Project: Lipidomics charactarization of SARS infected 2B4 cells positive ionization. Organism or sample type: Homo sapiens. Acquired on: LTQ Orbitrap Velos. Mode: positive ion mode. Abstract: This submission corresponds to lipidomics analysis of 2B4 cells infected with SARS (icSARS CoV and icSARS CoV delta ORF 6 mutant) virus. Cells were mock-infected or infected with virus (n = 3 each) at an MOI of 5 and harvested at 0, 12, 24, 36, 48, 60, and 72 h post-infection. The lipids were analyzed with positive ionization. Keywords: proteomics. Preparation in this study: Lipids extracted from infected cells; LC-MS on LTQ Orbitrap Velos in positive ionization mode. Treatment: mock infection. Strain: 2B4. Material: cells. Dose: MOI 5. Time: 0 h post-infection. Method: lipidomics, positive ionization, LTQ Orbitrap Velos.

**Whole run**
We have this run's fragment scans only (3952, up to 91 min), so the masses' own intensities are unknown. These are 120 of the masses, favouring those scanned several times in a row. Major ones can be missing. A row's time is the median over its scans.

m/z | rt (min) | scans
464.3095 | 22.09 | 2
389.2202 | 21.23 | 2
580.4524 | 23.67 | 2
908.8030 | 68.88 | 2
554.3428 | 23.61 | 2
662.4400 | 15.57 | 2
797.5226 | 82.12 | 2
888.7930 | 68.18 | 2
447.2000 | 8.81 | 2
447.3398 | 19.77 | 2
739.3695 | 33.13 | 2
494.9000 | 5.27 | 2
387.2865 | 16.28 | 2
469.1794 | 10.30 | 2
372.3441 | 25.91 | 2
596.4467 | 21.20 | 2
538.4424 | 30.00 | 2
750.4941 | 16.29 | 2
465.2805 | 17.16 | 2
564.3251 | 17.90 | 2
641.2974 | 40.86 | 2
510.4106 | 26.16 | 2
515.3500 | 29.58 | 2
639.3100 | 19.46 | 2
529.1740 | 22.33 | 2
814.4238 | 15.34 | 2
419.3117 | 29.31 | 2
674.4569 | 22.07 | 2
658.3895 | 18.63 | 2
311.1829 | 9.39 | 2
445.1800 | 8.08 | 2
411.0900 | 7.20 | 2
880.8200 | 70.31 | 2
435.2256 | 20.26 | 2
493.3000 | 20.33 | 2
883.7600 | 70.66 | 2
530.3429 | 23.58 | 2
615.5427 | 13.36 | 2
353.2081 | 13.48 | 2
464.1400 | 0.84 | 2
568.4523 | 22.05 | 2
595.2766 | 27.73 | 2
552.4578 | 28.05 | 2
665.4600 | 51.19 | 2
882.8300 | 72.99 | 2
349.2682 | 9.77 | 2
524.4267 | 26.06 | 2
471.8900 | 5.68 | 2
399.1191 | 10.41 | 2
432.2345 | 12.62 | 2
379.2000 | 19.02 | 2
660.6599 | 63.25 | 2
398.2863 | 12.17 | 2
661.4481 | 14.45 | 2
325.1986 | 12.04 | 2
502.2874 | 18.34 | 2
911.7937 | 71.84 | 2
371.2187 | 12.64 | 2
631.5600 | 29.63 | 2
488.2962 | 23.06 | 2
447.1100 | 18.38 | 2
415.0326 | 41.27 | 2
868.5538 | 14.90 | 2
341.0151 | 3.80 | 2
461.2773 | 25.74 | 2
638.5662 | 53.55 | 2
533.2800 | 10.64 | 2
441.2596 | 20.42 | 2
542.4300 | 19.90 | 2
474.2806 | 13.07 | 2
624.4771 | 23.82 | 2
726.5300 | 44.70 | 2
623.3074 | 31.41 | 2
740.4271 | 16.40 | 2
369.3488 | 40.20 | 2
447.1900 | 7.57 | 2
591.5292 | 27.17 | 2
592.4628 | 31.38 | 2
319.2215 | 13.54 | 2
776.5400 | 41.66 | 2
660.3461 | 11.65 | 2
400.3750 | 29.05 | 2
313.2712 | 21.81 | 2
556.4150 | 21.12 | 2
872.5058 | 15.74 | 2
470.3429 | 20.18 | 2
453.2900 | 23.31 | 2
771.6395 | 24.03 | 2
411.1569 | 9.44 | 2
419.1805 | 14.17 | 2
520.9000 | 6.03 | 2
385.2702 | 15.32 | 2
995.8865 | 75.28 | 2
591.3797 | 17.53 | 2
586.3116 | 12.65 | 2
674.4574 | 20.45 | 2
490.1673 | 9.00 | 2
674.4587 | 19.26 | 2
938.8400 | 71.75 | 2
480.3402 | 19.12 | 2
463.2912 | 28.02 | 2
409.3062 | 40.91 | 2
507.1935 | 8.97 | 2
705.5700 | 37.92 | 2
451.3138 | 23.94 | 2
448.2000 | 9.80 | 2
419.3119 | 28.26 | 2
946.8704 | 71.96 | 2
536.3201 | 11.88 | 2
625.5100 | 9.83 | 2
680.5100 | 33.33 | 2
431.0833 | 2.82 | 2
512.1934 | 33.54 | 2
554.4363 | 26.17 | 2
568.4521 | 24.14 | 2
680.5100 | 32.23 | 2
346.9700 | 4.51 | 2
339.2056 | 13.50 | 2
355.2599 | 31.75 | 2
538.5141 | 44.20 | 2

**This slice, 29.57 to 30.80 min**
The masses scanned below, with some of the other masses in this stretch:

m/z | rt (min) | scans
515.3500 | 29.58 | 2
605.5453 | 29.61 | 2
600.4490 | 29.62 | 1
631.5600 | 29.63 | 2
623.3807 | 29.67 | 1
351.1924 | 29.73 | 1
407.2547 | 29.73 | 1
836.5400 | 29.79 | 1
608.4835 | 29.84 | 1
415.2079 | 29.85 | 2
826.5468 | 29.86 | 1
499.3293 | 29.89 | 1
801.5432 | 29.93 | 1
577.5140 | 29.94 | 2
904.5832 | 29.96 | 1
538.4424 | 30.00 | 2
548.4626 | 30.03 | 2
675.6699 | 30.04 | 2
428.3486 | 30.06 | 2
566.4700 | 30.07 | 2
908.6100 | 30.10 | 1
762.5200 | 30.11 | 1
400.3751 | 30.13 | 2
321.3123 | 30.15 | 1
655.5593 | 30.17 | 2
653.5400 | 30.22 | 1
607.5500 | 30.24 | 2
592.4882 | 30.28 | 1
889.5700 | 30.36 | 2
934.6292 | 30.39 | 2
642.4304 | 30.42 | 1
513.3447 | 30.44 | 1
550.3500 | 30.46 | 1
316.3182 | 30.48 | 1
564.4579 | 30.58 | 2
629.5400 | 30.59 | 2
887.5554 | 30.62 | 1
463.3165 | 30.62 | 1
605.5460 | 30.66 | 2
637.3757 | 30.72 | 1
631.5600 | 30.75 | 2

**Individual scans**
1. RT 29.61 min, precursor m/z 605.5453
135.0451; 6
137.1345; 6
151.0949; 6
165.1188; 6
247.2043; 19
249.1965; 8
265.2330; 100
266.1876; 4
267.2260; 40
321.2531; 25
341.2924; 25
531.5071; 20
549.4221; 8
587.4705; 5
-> Ion formula C39H73O4+; adduct and structure open. This scan alone may not settle the call.

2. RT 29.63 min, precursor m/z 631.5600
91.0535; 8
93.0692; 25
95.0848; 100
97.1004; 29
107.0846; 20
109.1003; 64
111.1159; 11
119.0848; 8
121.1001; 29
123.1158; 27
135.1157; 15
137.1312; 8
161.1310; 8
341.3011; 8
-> Best ion formula, uncertain: C41H75O4+.
Peaks:
- 91.0535 C7H7+
- 93.0692 C7H9+
- 95.0848 C7H11+
- 97.1004 C7H13+
- 107.0846 C8H11+
- 109.1003 C8H13+
- 111.1159 C8H15+
- 119.0848 C9H11+
- 121.1001 C9H13+
- 123.1158 C9H15+
- 135.1157 C10H15+
- 137.1312 C10H17+
- 161.1310 C12H17+
- 341.3011 C21H41O3+

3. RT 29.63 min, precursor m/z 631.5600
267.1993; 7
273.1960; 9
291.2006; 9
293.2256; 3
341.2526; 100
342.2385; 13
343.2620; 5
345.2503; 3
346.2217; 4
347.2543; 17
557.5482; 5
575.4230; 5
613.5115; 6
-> Ion formula C41H75O4+; adduct and structure open. This scan alone may not settle the call.

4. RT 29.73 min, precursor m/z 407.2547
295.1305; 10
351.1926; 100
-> Ion formula C27H35O3+; adduct and structure open.
Peaks:
- 295.1305 C19H19O3+
- 351.1926 C23H27O3+ (C4H8 lost)

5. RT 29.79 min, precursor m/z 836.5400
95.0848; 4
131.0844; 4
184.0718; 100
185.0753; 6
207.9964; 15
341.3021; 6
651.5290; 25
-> Ion C46H79NO10P+, likely [M+H]+ of C46H78NO10P; structure open. Likely class: Glycerophospholipids.
Peaks:
- 95.0848 C7H11+
- 184.0718 C5H15NO4P+
- 341.3021 C21H41O3+

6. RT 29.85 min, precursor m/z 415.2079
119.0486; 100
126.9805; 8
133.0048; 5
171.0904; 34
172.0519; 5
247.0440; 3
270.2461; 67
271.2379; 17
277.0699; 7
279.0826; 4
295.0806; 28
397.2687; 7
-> Best ion formula, uncertain: C24H31O6+.

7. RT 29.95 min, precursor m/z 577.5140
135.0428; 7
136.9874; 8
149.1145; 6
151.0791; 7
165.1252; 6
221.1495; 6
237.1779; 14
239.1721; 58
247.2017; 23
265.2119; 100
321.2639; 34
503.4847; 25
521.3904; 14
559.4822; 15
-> Ion formula C37H69O4+; adduct and structure open. This scan alone may not settle the call.

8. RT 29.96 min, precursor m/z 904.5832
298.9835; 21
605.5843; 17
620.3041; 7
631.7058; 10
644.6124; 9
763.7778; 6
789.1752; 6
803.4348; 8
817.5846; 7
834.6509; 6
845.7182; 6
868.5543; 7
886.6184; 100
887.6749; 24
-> Best ion formula, uncertain: C47H87NO13P+. Much of the strong signal is not assigned to this ion.

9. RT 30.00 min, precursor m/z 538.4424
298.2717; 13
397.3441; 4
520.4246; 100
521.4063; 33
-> Best ion formula, uncertain: C32H60NO5+. This scan alone may not settle the call.

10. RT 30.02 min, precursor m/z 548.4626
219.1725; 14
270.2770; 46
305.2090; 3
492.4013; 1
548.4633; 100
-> The ion is best explained as C34H62NO4+.
Peaks:
- 219.1725 C15H23O+
- 270.2770 C17H36NO+
- 305.2090 C19H29O3+
- 548.4633 precursor

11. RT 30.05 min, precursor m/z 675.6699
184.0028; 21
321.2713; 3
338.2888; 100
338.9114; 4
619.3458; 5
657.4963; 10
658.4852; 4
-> Best ion formula, uncertain: C44H87N2O2+. This scan alone may not settle the call.

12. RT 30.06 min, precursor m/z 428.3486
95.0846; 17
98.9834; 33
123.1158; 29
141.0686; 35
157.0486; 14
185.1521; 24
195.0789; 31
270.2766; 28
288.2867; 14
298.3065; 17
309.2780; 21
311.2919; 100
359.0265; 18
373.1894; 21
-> Best ion formula, uncertain: C28H46NO2+. This scan alone may not settle the call.
Peaks:
- 95.0846 C7H11+
- 123.1158 C9H15+
- 141.0686 C11H9+
- 185.1521 C11H21O2+
- 195.0789 C14H11O+
- 270.2766 C17H36NO+
- 288.2867 C17H38NO2+
- 298.3065 C19H40NO+
- 309.2780 C20H37O2+
- 311.2919 C20H39O2+

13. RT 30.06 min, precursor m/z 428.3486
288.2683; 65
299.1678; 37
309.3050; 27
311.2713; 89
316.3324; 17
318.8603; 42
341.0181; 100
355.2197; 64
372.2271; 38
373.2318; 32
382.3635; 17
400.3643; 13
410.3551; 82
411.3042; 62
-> Best ion formula, uncertain: C28H46NO2+. This scan alone may not settle the call. Much of the strong signal is not assigned to this ion.

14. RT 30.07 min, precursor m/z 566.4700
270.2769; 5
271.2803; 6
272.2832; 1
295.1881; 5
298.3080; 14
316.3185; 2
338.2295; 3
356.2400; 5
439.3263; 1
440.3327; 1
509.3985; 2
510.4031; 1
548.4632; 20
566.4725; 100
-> Tentative formulas, best first: C34H64NO5+ 0.86; C32H65NNaO5+ 0.13. If right, neutral C34H63NO5, [M+H]+. Under C34H64NO5+: fragment formulas: 548.4632 C34H62NO4+, 440.3327 C25H46NO5+, 356.2400 C19H34NO5+, 338.2295 C19H32NO4+, 316.3185 C19H42NO2+, 298.3080 C19H40NO+, 295.1881 C17H27O4+, 270.2769 C17H36NO+.

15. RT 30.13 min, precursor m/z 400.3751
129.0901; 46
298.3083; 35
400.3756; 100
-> Best ion formula, uncertain: C24H50NO3+.
Peaks:
- 129.0901 C7H13O2+
- 298.3083 C19H40NO+
- 400.3756 precursor

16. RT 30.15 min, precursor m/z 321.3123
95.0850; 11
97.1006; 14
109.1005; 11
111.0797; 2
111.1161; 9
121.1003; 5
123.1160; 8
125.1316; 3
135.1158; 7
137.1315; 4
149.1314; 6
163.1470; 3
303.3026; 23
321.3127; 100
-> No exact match. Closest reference: Lactobacillic acid, CCCCCCC1CC1CCCCCCCCCC(=O)O ([M+H-H2O]+ 279.2682), shifted by +42.0470 (+C3H6). Ion formula C22H41O+.
Peaks:
- 95.0850 C7H11+
- 97.1006 C7H13+
- 109.1005 C8H13+
- 111.0797 C7H11O+
- 111.1161 C8H15+
- 121.1003 C9H13+
- 123.1160 C9H15+
- 125.1316 C9H17+
- 135.1158 C10H15+
- 137.1315 C10H17+
- 149.1314 C11H17+
- 163.1470 C12H19+
- 303.3026 C22H39+ (H2O lost)
- 321.3127 precursor

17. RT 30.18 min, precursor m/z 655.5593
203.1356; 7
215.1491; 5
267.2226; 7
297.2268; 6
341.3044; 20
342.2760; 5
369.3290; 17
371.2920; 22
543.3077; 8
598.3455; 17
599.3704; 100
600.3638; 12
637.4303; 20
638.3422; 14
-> Ion formula C43H75O4+; adduct and structure open. This scan alone may not settle the call. Much of the strong signal is not assigned to this ion.

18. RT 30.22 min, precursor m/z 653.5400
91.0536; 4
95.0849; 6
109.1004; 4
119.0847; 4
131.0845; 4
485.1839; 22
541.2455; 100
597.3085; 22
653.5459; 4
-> Best ion formula, uncertain: C41H74NaO4+. Another ion of the same compound would help confirm this. Much of the strong signal is not assigned to this ion.

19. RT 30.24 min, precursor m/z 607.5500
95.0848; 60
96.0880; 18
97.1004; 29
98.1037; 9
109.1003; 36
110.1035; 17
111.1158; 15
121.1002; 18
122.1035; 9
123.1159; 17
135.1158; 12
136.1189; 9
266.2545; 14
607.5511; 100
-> By mass alone: 135.1158 C10H15+, 123.1159 C9H15+, 121.1002 C9H13+, 111.1158 C8H15+, 109.1003 C8H13+, 97.1004 C7H13+, 95.0848 C7H11+.

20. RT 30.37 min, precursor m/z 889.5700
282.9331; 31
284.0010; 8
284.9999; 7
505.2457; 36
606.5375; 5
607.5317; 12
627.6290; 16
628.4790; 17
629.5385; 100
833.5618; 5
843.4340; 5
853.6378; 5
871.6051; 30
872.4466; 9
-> Tentatively the lipid PI 38:3 (C47H85O13P, [M+H]+).

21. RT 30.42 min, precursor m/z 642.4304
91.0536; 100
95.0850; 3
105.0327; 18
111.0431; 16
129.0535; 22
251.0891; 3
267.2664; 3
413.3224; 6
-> Ion C38H60NO7+, likely [M+NH4]+ of C38H56O7; structure open.
Ranked candidates for C38H56O7 [M+NH4]+:
- CCCCCCCCCCCCCCCCCC(=O)OCC(O)C1OC(c2ccccc2)OC2COC(c3ccccc3)OC21, p=0.12
- CC(C)CCCCCCCCCCCCCCC(=O)OCC(O)C1OC(c2ccccc2)OC2COC(c3ccccc3)OC21, p=0.04
- something else, p=0.84
Peaks:
- 91.0536 C7H7+
- 105.0327 C7H5O+
- 111.0431 C6H7O2+
- 129.0535 C6H9O3+
- 413.3224 C24H45O5+

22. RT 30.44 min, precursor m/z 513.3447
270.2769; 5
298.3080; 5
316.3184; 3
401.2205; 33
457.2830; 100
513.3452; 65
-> Best ion formula, uncertain: C32H50O3P+.
Ranked candidates for C32H49O3P [M+H]+:
- CC(C)COp1oc2c(C(C)(C)C)cc(C(C)(C)C)cc2c2cc(C(C)(C)C)cc(C(C)(C)C)c2o1, p=0.12
- CCCCOp1oc2c(C(C)(C)C)cc(C(C)(C)C)cc2c2cc(C(C)(C)C)cc(C(C)(C)C)c2o1 (in silico), p=0.08
- CC(C)COp1oc2c(CC(C)C)cc(CC(C)C)cc2c2cc(CC(C)C)cc(CC(C)C)c2o1, p=0.04
- something else, p=0.76
Peaks:
- 401.2205 C24H34O3P+
- 457.2830 C28H42O3P+ (C4H8 lost)
- 513.3452 precursor

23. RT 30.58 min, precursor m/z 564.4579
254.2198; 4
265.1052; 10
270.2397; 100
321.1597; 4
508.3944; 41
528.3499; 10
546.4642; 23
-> Losses from the precursor: C4H8 to 508.3944. Tentative formulas, best first: C34H62NO5+ 0.65. Under C34H62NO5+: assigned ions: 508.3944 C30H54NO5+, 270.2397 C16H32NO2+, 265.1052 C14H17O5+.

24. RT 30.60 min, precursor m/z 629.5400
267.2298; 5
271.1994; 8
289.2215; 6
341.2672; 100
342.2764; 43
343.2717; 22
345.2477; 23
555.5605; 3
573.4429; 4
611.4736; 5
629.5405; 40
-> Tentative formulas, best first: C36H73N2O6+ 0.39.

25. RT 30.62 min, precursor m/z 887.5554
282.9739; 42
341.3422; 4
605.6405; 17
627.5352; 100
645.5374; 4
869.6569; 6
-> Best ion formula, uncertain: C47H84O13P+. This scan alone may not settle the call.

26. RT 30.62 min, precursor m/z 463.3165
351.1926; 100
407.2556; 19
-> Losses from the precursor: C4H8 to 407.2556. Tentative formulas, best first: C31H43O3+ 0.80; C23H47N2O5S+ 0.14. Under C31H43O3+: peaks explained: 407.2556 C27H35O3+, 351.1926 C23H27O3+.

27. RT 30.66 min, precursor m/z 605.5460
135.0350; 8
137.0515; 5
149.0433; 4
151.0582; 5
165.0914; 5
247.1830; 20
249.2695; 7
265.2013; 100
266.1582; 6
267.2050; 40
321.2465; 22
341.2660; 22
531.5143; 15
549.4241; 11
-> Ion formula C39H73O4+; adduct and structure open. This scan alone may not settle the call.

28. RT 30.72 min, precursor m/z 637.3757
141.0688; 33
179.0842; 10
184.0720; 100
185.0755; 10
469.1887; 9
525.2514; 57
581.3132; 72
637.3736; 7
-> Losses from the precursor: C4H8 to 581.3132. By mass alone: 141.0688 C11H9+. Tentative formulas, best first: C32H53N4O9+ 0.08.

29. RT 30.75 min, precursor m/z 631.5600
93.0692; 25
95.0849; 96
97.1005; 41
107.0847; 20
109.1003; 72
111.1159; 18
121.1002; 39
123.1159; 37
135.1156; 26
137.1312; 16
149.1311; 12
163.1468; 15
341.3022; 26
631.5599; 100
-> Ion C41H75O4+, likely [M+H-H2O]+ of C41H76O5; structure open. Likely class: Glycerolipids.
Peaks:
- 93.0692 C7H9+
- 95.0849 C7H11+
- 97.1005 C7H13+
- 107.0847 C8H11+
- 109.1003 C8H13+
- 111.1159 C8H15+
- 121.1002 C9H13+
- 123.1159 C9H15+
- 135.1156 C10H15+
- 137.1312 C10H17+
- 149.1311 C11H17+
- 163.1468 C12H19+
- 341.3022 C21H41O3+
- 631.5599 precursor

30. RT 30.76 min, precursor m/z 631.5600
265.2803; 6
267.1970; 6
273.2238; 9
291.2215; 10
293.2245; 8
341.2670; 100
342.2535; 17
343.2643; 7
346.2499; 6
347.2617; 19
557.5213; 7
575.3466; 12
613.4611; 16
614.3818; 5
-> Ion C41H75O4+, likely [M+H-H2O]+ of C41H76O5; structure open. Likely class: Glycerolipids. This scan alone may not settle the call.
Peaks:
- 293.2245 C22H29+
- 341.2670 C20H37O4+
- 342.2535 C23H34O2+•

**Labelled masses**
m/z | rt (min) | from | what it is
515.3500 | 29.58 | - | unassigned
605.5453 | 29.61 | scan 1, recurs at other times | probably C39H73O4+ (perhaps background, or a peak's tail)
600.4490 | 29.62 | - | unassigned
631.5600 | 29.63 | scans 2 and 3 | tentatively C41H75O4+
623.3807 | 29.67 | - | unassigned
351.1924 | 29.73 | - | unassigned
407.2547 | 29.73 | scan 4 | C27H35O3+
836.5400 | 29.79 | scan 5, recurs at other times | probably C46H78NO10P [M+H]+ (perhaps background, or a peak's tail)
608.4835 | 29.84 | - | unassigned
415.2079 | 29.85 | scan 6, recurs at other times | tentatively C24H31O6+ (perhaps background, or a peak's tail)
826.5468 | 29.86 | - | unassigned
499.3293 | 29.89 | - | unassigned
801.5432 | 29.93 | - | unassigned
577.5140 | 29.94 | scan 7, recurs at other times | probably C37H69O4+ (perhaps background, or a peak's tail)
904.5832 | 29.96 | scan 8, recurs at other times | tentatively C47H87NO13P+ (the spectrum may be mixed) (perhaps background, or a peak's tail)
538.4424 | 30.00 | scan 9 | tentatively C32H60NO5+
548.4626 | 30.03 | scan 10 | C34H62NO4+
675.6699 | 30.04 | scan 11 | tentatively C44H87N2O2+
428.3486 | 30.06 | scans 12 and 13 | tentatively C28H46NO2+
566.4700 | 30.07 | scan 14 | unassigned
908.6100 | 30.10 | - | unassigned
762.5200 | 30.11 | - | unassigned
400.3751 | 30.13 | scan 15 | tentatively C24H50NO3+
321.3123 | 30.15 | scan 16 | C22H41O+
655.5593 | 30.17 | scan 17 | probably C43H75O4+ (the spectrum may be mixed)
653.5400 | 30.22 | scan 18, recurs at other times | tentatively C41H74NaO4+ (the spectrum may be mixed) (perhaps background, or a peak's tail)
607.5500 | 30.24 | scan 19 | unassigned
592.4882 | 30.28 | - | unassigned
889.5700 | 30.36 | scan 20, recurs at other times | tentatively PI 38:3, C47H85O13P [M+H]+ (perhaps background, or a peak's tail)
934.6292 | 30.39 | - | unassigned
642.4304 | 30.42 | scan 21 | probably C38H56O7 [M+NH4]+
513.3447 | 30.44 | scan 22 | tentatively C32H50O3P+
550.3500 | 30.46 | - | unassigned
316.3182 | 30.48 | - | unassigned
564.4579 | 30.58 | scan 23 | unassigned
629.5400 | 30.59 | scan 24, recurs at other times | unassigned (perhaps background, or a peak's tail)
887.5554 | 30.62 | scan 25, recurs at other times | tentatively C47H84O13P+ (perhaps background, or a peak's tail)
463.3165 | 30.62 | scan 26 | unassigned
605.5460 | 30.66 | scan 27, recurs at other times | probably C39H73O4+ (perhaps background, or a peak's tail)
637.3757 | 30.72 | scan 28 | unassigned
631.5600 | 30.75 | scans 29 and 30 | probably C41H76O5 [M+H-H2O]+